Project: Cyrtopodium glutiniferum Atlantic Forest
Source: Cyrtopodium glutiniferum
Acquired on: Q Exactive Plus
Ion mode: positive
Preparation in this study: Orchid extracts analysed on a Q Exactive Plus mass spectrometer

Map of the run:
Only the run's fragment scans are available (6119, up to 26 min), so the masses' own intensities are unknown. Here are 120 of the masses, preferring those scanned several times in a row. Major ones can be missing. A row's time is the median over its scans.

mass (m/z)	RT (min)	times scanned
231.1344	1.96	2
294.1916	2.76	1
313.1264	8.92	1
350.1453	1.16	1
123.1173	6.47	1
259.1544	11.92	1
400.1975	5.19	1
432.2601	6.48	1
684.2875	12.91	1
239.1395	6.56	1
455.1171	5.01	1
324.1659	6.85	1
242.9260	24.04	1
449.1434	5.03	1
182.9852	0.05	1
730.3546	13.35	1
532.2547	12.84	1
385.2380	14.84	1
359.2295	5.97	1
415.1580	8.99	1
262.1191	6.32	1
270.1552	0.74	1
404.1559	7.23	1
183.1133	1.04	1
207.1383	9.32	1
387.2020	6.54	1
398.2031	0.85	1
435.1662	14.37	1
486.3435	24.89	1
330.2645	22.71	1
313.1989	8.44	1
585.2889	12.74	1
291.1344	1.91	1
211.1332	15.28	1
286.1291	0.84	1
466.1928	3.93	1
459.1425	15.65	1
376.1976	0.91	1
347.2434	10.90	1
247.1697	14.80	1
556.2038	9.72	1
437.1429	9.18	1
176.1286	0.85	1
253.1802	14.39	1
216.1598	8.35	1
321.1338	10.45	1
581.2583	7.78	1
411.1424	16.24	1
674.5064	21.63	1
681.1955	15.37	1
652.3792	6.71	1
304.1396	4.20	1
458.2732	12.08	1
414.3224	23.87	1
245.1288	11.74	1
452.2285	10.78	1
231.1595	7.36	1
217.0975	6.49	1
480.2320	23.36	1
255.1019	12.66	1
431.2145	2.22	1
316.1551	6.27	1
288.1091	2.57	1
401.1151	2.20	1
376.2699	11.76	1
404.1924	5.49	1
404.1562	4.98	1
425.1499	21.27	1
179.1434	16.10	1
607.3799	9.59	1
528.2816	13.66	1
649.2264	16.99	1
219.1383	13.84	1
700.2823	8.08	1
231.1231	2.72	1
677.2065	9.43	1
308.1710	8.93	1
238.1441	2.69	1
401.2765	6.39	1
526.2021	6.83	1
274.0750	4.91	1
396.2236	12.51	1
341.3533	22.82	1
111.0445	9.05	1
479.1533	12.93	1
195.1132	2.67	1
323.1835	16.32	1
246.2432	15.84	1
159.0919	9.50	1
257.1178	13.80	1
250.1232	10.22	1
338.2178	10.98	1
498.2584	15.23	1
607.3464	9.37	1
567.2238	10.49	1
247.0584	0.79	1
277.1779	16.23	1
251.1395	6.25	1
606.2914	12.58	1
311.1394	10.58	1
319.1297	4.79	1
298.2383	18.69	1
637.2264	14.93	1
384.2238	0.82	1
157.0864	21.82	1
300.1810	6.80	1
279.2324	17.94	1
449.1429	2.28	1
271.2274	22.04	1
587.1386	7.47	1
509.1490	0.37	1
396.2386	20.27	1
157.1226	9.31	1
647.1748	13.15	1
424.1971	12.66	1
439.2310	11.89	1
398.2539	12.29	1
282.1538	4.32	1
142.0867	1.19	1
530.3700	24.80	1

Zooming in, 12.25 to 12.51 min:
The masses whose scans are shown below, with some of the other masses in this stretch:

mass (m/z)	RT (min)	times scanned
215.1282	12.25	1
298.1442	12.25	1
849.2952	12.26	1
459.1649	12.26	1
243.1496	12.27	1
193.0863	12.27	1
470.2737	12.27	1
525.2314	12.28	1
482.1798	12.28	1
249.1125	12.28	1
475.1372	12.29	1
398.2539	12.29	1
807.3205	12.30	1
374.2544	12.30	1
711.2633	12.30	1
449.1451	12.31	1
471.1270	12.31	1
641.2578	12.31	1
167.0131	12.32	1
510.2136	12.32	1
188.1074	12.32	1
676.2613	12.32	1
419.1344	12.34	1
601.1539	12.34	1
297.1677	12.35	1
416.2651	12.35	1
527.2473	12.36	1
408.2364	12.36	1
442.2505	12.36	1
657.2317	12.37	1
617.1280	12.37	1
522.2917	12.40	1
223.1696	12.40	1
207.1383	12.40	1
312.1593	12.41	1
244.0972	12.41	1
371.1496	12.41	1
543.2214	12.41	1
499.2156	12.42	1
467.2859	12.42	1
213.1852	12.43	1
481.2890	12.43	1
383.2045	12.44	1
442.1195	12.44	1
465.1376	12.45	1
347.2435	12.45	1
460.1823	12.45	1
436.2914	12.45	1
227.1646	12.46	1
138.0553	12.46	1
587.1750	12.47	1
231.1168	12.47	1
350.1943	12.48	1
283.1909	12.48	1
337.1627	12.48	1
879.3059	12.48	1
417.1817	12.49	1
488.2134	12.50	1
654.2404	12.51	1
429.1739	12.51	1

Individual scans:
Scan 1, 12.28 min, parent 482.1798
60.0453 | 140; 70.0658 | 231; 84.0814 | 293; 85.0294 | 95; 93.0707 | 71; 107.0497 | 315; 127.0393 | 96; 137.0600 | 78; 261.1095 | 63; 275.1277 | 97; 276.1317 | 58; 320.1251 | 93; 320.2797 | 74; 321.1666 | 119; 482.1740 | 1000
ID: By mass alone: 127.0393 C6H7O3+, 107.0497 C7H7O+, 85.0294 C4H5O2+, 84.0814 C5H10N+, 70.0658 C4H8N+. Commonly read as 84.0814 (lysine or pipecolate immonium), 70.0658 (proline immonium), though other structures fit.

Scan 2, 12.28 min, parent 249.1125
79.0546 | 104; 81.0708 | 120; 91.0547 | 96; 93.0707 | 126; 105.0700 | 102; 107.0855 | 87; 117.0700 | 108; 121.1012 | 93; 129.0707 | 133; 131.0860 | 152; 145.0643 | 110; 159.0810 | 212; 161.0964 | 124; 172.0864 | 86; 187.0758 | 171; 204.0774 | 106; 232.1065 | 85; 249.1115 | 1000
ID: Mass differences fit C5H8O4 to 117.0700. By mass alone: 159.0810 C11H11O+, 131.0860 C10H11+, 129.0707 C10H9+, 93.0707 C7H9+, 79.0546 C6H7+.

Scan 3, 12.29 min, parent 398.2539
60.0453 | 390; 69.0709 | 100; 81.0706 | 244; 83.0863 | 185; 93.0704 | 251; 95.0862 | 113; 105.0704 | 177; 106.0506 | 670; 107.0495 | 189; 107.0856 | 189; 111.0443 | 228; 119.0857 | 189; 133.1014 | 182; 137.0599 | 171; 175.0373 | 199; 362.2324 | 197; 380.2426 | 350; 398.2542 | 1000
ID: Ion formula C21H36NO6+; adduct and structure open.

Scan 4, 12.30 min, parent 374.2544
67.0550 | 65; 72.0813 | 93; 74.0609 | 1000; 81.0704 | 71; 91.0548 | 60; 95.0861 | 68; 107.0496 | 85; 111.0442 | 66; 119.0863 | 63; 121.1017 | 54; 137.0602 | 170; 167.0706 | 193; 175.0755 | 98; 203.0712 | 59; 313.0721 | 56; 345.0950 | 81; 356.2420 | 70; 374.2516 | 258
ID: Best ion formula, uncertain: C19H36NO6+.

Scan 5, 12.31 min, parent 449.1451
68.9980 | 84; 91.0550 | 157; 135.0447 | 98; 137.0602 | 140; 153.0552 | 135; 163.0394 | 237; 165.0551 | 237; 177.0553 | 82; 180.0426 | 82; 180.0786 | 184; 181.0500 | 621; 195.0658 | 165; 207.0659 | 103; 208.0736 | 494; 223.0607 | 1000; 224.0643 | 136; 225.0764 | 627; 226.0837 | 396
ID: Fragment formulas: 225.0764 C11H13O5+, 223.0607 C11H11O5+, 181.0500 C9H9O4+, 163.0394 C9H7O3+. Ion formula C22H25O10+; adduct and structure open. Class: Organooxygen compounds.

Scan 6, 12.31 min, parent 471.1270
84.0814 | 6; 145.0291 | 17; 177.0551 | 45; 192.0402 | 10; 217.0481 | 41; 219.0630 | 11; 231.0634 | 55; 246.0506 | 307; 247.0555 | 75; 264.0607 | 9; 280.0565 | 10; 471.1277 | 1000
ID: C22H24NaO10+; most likely C22H24O10 as [M+Na]+. No structure assigned.

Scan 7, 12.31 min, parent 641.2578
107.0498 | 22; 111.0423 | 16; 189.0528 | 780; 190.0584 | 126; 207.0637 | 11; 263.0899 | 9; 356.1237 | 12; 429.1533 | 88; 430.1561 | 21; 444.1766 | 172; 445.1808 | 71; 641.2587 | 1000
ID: Peaks explained: 429.1533 C21H26NaO8+, 189.0528 C9H10NaO3+. C32H42NaO12+; most likely C32H42O12 as [M+Na]+. No structure assigned. Class: Dibenzylbutane lignans.
Candidates for C32H42O12 [M+Na]+, with the chance of each: COc1cc(C(O)C(CO)Oc2c(OC)cc(CC(CO)C(CO)Cc3cc(OC)c(O)c(OC)c3)cc2OC)ccc1O (in silico) 0.19 | none of these 0.81

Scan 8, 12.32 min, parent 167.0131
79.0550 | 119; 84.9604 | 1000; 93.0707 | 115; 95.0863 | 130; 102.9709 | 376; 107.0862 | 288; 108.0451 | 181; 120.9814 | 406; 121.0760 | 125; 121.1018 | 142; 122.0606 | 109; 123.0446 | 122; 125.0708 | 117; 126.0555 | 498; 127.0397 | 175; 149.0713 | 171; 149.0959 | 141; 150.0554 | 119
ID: Unknown.

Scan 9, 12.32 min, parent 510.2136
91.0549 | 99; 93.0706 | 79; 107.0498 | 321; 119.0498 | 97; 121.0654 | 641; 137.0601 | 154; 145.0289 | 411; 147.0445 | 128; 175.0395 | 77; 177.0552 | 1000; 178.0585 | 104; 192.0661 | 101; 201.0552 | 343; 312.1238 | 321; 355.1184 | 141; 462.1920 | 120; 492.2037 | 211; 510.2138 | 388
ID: Ion formula C28H32NO8+; adduct and structure open. Class: Lignan glycosides.

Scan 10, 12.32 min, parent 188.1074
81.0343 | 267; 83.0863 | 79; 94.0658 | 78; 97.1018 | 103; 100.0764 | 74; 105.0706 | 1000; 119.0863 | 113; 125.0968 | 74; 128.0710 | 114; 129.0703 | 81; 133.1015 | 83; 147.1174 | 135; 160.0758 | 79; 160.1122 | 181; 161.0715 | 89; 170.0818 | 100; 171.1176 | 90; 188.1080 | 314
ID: Ion formula C12H14NO+; adduct and structure open.

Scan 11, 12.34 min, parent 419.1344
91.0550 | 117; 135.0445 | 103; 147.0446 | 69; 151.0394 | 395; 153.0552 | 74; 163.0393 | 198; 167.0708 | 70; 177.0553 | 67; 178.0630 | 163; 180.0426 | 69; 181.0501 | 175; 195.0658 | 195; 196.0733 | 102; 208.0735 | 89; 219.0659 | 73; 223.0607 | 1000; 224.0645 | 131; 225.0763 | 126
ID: Fragments: 223.0607 C11H11O5+, 195.0658 C10H11O4+, 163.0393 C9H7O3+, 151.0394 C8H7O3+. Ion formula C21H23O9+; adduct and structure open.

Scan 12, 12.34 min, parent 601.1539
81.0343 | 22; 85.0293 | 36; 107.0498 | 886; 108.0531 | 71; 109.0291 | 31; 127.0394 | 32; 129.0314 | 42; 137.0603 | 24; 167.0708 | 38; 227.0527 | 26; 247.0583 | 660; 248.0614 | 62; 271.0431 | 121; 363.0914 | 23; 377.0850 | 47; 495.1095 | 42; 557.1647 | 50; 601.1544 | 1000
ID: C27H30NaO14+; most likely C27H30O14 as [M+Na]+. No structure assigned.

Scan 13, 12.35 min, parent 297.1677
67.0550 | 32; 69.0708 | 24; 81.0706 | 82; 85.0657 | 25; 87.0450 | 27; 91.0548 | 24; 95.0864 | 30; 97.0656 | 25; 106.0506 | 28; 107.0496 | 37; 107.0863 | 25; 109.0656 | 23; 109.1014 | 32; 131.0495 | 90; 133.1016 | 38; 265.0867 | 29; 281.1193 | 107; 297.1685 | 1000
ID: Best ion formula, uncertain: C14H26NaO5+. This spectrum alone may not be enough to confirm it.

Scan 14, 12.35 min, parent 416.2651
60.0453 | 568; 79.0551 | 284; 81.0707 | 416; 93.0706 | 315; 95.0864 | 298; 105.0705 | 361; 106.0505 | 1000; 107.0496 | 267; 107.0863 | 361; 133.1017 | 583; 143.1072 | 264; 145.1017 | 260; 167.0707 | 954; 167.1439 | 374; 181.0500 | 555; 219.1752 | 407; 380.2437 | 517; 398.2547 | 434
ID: C21H38NO7+; most likely C21H37NO7 as [M+H]+. No structure assigned.

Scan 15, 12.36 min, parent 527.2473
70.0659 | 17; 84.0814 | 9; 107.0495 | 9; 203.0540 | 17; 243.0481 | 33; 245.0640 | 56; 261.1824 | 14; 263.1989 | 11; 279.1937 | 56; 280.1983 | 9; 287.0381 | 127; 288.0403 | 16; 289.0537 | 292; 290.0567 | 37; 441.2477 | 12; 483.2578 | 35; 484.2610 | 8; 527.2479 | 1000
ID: C24H40NaO11+; most likely C24H40O11 as [M+Na]+. No structure assigned.

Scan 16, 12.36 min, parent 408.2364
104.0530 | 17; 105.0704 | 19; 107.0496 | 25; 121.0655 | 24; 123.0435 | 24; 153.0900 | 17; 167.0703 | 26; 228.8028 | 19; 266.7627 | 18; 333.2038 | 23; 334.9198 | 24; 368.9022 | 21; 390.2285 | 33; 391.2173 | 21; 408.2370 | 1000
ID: Best ion formula, uncertain: C20H35NNaO6+.

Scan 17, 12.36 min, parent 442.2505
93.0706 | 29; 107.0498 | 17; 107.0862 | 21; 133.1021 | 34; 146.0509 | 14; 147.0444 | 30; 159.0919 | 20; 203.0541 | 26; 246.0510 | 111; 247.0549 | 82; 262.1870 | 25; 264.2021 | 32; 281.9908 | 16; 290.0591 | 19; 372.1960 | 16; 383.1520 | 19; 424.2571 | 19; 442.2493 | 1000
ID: Mass differences fit C6H12O6 to 262.1870. By mass alone: 133.1021 C10H13+, 107.0862 C8H11+, 107.0498 C7H7O+, 93.0706 C7H9+.

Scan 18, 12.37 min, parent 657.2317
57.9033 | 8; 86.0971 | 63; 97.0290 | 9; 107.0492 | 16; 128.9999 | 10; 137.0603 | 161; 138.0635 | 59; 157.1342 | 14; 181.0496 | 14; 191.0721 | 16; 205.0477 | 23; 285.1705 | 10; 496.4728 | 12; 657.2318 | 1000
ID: Elutes with scan 7, and together they fit one molecule, C32H42O12, as [M+Na]+ there and [M+K]+ here. Without that clue: By mass alone: 157.1342 C8H17N2O+, 107.0492 C7H7O+, 97.0290 C5H5O2+, 86.0971 C5H12N+. Commonly read as 86.0971 (leucine or isoleucine immonium), though other structures fit.

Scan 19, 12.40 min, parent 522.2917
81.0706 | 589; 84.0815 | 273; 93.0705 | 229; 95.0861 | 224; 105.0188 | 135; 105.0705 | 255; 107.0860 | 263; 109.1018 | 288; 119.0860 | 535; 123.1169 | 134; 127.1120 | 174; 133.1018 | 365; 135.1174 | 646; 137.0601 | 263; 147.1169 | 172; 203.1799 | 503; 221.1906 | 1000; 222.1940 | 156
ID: Comes out with scan 15, and together they fit one molecule, C24H40O11, as [M+Na]+ there and [M+NH4]+ here. The ion is then C24H44NO11+.

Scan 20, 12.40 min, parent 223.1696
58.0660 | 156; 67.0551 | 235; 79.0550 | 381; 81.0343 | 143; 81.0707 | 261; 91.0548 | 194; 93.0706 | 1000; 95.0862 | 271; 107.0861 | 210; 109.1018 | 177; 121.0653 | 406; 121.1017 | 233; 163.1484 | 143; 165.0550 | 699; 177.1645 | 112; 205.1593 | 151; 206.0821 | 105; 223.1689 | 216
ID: Ion formula C14H23O2+; adduct and structure open.

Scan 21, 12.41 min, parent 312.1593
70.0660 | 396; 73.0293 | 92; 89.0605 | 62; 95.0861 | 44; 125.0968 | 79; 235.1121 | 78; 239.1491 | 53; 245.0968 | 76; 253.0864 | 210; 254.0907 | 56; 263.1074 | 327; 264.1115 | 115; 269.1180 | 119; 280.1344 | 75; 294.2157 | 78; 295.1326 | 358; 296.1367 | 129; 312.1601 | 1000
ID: Mass differences fit CH4O to 280.1344, C3H9N to 253.0864. By mass alone: 125.0968 C8H13O+, 95.0861 C7H11+, 89.0605 C4H9O2+, 73.0293 C3H5O2+, 70.0660 C4H8N+. Commonly read as 89.0605 (polyethylene glycol unit), 70.0660 (proline immonium), though other structures fit.

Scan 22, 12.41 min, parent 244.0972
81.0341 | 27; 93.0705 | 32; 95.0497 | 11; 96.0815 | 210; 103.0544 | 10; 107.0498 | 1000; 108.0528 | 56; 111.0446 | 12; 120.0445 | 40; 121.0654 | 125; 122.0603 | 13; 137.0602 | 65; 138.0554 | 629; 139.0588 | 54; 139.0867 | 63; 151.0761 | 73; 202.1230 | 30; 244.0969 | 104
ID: Peaks explained: 138.0554 C7H8NO2+, 107.0498 C7H7O+, 96.0815 C6H10N+. C14H14NO3+; most likely C14H13NO3 as [M+H]+. No structure assigned.
Candidates for C14H13NO3 [M+H]+, with the chance of each: (4-hydroxyphenyl)methyl 4-aminobenzoate, Nc1ccc(C(=O)OCc2ccc(O)cc2)cc1 0.05 | 4-[(2-hydroxyphenyl)methylamino]benzoic acid, O=C(O)c1ccc(NCc2ccccc2O)cc1 0.04 | 4-[(4-hydroxyphenyl)methylamino]benzoic acid, O=C(O)c1ccc(NCc2ccc(O)cc2)cc1 0.04 | none of these 0.87

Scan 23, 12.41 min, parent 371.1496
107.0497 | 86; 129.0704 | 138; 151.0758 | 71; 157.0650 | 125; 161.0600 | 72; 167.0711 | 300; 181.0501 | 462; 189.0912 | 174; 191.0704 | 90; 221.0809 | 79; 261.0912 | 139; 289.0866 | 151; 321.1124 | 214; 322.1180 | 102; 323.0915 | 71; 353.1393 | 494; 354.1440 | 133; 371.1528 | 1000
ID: Ion formula C21H23O6+; adduct and structure open.

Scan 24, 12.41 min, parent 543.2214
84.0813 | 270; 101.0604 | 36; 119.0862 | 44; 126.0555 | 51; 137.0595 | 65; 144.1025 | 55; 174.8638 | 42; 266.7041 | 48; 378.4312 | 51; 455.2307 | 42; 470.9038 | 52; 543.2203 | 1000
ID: Elutes with scan 15, and the two masses fit one molecule, C24H40O11, as [M+Na]+ there and [M+K]+ here. Going by this scan only: By mass alone: 144.1025 C7H14NO2+, 126.0555 C6H8NO2+, 119.0862 C9H11+, 101.0604 C5H9O2+, 84.0813 C5H10N+. Commonly read as 84.0813 (lysine or pipecolate immonium), though other structures fit.

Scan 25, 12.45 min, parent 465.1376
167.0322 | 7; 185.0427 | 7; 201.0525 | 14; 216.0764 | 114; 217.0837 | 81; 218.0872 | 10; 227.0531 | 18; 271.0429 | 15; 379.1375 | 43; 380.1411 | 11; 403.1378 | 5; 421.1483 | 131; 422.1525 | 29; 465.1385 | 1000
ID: Fragments: 421.1483 C19H26NaO9+, 379.1375 C17H24NaO8+, 227.0531 C8H12NaO6+, 201.0525 C10H10NaO3+. C20H26NaO11+; most likely C20H26O11 as [M+Na]+. No structure assigned.
Candidates for C20H26O11 [M+Na]+, with the chance of each: CC=Cc1cc(OC)c(OC2OC(COC(=O)CC(=O)O)C(O)C(O)C2O)c(OC)c1 (in silico) 0.18 | none of these 0.82

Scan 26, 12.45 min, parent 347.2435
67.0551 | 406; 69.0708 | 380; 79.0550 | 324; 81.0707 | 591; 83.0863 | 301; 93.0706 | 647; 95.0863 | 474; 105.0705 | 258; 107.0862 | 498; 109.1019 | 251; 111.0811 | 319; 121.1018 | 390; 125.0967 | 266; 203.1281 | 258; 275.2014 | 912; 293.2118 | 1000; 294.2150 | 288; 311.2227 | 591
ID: Mass differences fit 2 H2O to 311.2227, 3 H2O to 293.2118. Tentatively the lipid FA 18:1;O4 (C18H34O6, [M+H]+).

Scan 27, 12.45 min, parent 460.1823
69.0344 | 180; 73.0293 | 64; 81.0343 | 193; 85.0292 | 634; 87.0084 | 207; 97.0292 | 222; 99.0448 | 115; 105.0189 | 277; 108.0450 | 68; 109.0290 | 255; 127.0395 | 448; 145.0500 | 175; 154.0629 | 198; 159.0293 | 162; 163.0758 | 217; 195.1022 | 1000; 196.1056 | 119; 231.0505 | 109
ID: Elutes with scan 25, and together they fit one molecule, C20H26O11, as [M+Na]+ there and [M+NH4]+ here. That would make the ion C20H30NO11+.
Candidates for C20H26O11 [M+NH4]+, with the chance of each: C=CCc1cc(OC)c(OC2OC(COC(=O)CC(=O)O)C(O)C(O)C2O)c(OC)c1 (in silico) 0.11 | none of these 0.89

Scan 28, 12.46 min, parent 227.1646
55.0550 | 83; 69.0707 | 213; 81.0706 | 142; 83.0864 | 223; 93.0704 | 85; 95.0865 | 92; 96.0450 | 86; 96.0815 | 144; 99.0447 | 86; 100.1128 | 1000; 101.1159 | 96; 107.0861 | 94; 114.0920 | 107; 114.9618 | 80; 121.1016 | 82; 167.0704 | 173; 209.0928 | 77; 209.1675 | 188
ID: Assigned ions: 107.0861 C8H11+, 83.0864 C6H11+, 81.0706 C6H9+, 69.0707 C5H9+. C13H23O3+; most likely C13H22O3 as [M+H]+. No structure assigned. Much of the strong signal is not assigned to this ion.

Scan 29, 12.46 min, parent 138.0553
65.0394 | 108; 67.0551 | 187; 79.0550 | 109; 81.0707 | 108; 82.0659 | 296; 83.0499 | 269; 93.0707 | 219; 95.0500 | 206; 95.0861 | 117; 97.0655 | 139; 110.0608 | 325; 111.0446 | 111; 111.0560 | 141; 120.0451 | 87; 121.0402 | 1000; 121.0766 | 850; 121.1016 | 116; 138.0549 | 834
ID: Mass differences fit HCN to 111.0446, CO to 110.0608, HNCO to 95.0500. Best ion formula, uncertain: C7H8NO2+.

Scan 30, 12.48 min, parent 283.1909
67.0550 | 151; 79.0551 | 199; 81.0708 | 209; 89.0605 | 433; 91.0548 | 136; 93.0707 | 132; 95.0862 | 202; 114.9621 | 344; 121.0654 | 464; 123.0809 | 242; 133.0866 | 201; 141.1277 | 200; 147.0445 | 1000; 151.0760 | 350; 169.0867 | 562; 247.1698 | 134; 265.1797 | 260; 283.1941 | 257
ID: Assigned product ions: 169.0867 C9H13O3+, 147.0445 C9H7O2+, 121.0654 C8H9O+. C16H27O4+; most likely C16H26O4 as [M+H]+. No structure assigned.

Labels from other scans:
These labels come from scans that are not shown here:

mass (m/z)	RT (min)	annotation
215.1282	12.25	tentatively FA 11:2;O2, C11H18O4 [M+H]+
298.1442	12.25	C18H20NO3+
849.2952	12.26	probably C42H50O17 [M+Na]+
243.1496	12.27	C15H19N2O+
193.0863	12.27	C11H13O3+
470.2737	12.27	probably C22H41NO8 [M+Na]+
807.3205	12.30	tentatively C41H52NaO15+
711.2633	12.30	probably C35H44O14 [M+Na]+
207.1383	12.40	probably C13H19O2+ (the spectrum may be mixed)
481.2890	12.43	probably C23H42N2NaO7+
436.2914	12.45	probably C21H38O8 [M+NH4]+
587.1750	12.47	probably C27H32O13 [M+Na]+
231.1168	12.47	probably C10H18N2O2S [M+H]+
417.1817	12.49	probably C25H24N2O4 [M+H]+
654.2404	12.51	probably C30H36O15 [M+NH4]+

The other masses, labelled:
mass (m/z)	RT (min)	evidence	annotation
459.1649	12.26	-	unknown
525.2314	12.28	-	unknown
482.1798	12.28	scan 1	unknown
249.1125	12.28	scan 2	unknown
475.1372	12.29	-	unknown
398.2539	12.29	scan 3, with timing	probably [M+H-H2O]+ of the molecule that gives 416.2651 (C21H37NO7)
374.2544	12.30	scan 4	tentatively C19H36NO6+
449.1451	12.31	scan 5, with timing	probably [M+H]+ of the molecule that gives 471.1270 (C22H24O10)
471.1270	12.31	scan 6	probably C22H24O10 [M+Na]+
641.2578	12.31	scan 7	probably C32H42O12 [M+Na]+
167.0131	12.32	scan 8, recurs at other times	unknown (perhaps background, or a peak's tail)
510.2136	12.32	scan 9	C28H32NO8+
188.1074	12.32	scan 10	C12H14NO+
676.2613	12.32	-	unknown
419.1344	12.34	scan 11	C21H23O9+
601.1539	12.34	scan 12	probably C27H30O14 [M+Na]+
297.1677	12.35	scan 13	tentatively C14H26NaO5+
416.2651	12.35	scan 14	probably C21H37NO7 [M+H]+
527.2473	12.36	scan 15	probably C24H40O11 [M+Na]+
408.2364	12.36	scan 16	tentatively C20H35NNaO6+
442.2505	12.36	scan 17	unknown
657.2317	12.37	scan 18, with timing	probably [M+K]+ of the molecule that gives 641.2578 (C32H42O12)
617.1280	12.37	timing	probably [M+K]+ of the molecule that gives 601.1539 (C27H30O14)
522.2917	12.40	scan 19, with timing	probably [M+NH4]+ of the molecule that gives 527.2473 (C24H40O11)
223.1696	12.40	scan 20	C14H23O2+
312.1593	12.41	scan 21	unknown
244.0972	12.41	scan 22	probably C14H13NO3 [M+H]+
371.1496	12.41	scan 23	C21H23O6+
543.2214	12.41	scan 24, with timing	probably [M+K]+ of the molecule that gives 527.2473 (C24H40O11)
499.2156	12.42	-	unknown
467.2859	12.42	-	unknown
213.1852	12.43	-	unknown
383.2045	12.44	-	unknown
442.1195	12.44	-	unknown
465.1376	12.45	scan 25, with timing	probably [M+Na]+ of the molecule that gives 460.1823 (C20H26O11)
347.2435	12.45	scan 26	tentatively FA 18:1;O4, C18H34O6 [M+H]+
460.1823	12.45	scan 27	probably C20H26O11 [M+NH4]+
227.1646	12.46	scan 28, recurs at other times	probably C13H22O3 [M+H]+ (the spectrum may be mixed) (perhaps background, or a peak's tail)
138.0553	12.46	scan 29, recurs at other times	tentatively C7H8NO2+ (perhaps background, or a peak's tail)
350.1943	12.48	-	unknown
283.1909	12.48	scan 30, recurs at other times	probably C16H26O4 [M+H]+ (perhaps background, or a peak's tail)
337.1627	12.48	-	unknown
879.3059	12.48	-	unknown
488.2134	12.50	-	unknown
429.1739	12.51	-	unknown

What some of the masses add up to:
- At 12.31 min, 2 masses probably come from one molecule, C22H24O10: 471.1270 [M+Na]+ and 449.1451 [M+H]+.
- At 12.31 min, 2 masses probably come from one molecule, C32H42O12: 641.2578 [M+Na]+ and 657.2317 [M+K]+.
- At 12.34 min, 2 masses probably come from one molecule, C27H30O14: 601.1539 [M+Na]+ and 617.1280 [M+K]+.
- At 12.35 min, 2 masses probably come from one molecule, C21H37NO7: 416.2651 [M+H]+ and 398.2539 [M+H-H2O]+.
- At 12.36 min, 3 masses probably come from one molecule, C24H40O11: 527.2473 [M+Na]+, 522.2917 [M+NH4]+ and 543.2214 [M+K]+.
- At 12.45 min, 2 masses probably come from one molecule, C20H26O11: 460.1823 [M+NH4]+ and 465.1376 [M+Na]+.